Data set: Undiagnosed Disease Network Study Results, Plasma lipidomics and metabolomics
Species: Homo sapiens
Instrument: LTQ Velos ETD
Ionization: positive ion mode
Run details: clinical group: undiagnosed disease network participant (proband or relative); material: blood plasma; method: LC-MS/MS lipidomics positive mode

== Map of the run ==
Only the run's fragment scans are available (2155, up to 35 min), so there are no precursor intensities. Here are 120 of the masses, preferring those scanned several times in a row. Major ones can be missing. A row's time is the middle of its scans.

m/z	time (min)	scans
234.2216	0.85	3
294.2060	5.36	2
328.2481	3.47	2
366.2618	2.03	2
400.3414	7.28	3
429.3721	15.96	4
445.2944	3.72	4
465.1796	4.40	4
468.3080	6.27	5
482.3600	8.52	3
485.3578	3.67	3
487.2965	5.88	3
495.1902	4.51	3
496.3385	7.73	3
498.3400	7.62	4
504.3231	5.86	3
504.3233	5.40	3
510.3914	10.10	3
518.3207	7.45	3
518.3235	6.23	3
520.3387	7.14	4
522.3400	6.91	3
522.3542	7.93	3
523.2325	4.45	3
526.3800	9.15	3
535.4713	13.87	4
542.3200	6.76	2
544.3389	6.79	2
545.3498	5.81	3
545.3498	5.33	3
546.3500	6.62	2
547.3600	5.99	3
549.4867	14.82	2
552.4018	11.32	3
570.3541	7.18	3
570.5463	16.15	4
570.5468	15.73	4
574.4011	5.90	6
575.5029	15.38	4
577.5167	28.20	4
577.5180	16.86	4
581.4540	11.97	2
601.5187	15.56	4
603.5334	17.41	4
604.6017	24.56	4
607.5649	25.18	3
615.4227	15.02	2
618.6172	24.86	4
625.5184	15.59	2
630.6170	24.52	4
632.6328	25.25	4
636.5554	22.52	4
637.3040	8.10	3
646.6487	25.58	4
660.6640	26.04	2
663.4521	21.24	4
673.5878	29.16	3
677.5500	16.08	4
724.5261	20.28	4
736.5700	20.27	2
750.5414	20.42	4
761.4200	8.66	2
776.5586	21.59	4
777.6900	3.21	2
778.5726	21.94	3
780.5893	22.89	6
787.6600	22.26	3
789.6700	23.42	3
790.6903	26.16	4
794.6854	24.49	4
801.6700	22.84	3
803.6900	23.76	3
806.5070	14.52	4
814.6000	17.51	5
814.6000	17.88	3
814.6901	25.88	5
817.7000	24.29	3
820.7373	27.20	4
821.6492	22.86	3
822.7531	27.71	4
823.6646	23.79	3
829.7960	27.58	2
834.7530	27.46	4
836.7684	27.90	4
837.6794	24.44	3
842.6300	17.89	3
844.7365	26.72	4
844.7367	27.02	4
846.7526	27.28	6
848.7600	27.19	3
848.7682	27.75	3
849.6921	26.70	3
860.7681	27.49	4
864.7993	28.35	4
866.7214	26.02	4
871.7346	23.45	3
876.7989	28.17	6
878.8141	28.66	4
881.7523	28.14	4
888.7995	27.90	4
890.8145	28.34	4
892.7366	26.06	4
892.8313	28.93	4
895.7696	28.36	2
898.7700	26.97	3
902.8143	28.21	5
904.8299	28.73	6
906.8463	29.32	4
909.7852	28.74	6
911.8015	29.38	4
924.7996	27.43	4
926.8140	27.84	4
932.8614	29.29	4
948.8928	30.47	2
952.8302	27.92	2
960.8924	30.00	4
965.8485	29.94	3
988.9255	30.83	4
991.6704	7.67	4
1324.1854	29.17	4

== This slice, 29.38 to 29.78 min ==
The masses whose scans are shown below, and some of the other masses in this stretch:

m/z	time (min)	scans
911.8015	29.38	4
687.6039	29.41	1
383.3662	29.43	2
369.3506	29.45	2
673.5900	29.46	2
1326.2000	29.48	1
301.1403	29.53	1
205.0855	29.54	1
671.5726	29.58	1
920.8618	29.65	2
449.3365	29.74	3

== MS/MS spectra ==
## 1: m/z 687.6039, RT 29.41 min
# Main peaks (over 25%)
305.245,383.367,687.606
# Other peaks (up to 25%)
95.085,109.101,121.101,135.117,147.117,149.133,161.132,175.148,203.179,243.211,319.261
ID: Likely SE 28:1/18:1, CCCCCCCCC=CCCCCCCCC(=O)OC1CCC2(C)C(=CCC3C2CCC2(C)C(C(C)CCC(C)C(C)C)CCC32)C1 or a close isomer (C46H80O2, [M+Na]+). Likely class: Steroids and steroid derivatives.
Fragment ions:
- 687.606 precursor
- 383.367 C28H47+
- 305.245 C18H34NaO2+
- 243.211 C18H27+
- 175.148 C13H19+
- 161.132 C12H17+
- 149.133 C11H17+
- 147.117 C11H15+
- 135.117 C10H15+
- 109.101 C8H13+
- 95.085 C7H11+
Ranked candidates for C46H80O2 [M+Na]+:
- SE 28:1/18:1, CCCCCCCCC=CCCCCCCCC(=O)OC1CCC2(C)C(=CCC3C2CCC2(C)C(C(C)CCC(C)C(C)C)CCC32)C1 (0.30)
- CCCCCCCCC=CCCCCCCCC(=O)OC1CCC2(C)C(=CCC3C2CCC2(C)C(C(C)CCCC(C)CC)CCC32)C1 (0.03)
- other (0.67)

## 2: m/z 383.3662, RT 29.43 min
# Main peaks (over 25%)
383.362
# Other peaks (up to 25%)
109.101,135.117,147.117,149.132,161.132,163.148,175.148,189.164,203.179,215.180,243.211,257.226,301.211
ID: Formula candidates: C28H47+ 0.88. Assuming C28H47+: peaks explained: 257.226 C19H29+, 243.211 C18H27+, 215.180 C16H23+, 203.179 C15H23+, 189.164 C14H21+, 175.148 C13H19+, 163.148 C12H19+, 161.132 C12H17+, 149.132 C11H17+, 147.117 C11H15+, 135.117 C10H15+, 109.101 C8H13+.

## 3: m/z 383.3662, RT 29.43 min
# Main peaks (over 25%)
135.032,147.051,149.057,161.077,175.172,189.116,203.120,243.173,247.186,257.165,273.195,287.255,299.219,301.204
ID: Composition C28H47+; not identified further. A better scan would help confirm this. Some main peaks are unassigned, so the spectrum may be mixed.

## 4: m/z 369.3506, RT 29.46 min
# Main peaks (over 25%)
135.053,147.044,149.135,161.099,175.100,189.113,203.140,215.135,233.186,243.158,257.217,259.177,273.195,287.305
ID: Composition C27H45+; not identified further. A better scan would help confirm this. Some main peaks are unassigned, so the spectrum may be mixed.

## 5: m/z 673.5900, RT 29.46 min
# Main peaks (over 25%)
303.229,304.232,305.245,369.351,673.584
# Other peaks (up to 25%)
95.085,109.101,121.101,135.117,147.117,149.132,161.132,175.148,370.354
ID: By mass alone: 161.132 C12H17+, 149.132 C11H17+, 147.117 C11H15+, 135.117 C10H15+, 109.101 C8H13+, 95.085 C7H11+.

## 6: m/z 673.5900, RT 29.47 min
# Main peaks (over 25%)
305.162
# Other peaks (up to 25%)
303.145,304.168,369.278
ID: Composition C45H78NaO2+; not identified further. A better scan would help confirm this. Some main peaks are unassigned, so the spectrum may be mixed.

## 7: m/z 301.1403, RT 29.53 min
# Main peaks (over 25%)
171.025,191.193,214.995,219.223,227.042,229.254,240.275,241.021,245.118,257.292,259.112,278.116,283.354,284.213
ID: Tentative composition C16H22NaO4+. A better scan would help confirm this. Some main peaks are unassigned, so the spectrum may be mixed.

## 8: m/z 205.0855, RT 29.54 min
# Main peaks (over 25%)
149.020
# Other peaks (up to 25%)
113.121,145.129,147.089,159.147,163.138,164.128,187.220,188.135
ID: Likely formula C12H12O3 ([M+H]+, ion C12H13O3+). Some main peaks are unassigned, so the spectrum may be mixed.

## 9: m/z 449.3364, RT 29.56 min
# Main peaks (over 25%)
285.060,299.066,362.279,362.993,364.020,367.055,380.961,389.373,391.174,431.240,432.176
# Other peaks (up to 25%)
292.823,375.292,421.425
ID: Tentative composition C26H45N2O4+. A better scan would help confirm this. Some main peaks are unassigned, so the spectrum may be mixed.

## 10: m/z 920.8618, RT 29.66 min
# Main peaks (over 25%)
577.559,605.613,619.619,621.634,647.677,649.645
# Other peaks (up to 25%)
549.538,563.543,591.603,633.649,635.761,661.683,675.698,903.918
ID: Tentative composition C58H114NO6+.

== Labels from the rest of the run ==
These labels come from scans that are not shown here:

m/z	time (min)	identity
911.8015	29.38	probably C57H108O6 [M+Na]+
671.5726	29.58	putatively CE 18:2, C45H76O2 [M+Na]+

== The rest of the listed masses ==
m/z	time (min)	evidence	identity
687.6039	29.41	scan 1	likely SE 28:1/18:1 or an isomer, C46H80O2 [M+Na]+
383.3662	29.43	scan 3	probably C28H47+ (the spectrum may be mixed)
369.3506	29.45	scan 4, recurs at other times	probably C27H45+ (the spectrum may be mixed) (perhaps background, or a peak's tail)
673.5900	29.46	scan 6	probably C45H78NaO2+ (the spectrum may be mixed)
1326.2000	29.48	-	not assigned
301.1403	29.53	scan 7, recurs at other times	tentatively C16H22NaO4+ (the spectrum may be mixed) (perhaps background, or a peak's tail)
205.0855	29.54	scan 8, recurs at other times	probably C12H12O3 [M+H]+ (the spectrum may be mixed) (perhaps background, or a peak's tail)
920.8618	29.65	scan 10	tentatively C58H114NO6+
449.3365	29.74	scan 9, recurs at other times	tentatively C26H45N2O4+ (the spectrum may be mixed) (perhaps background, or a peak's tail)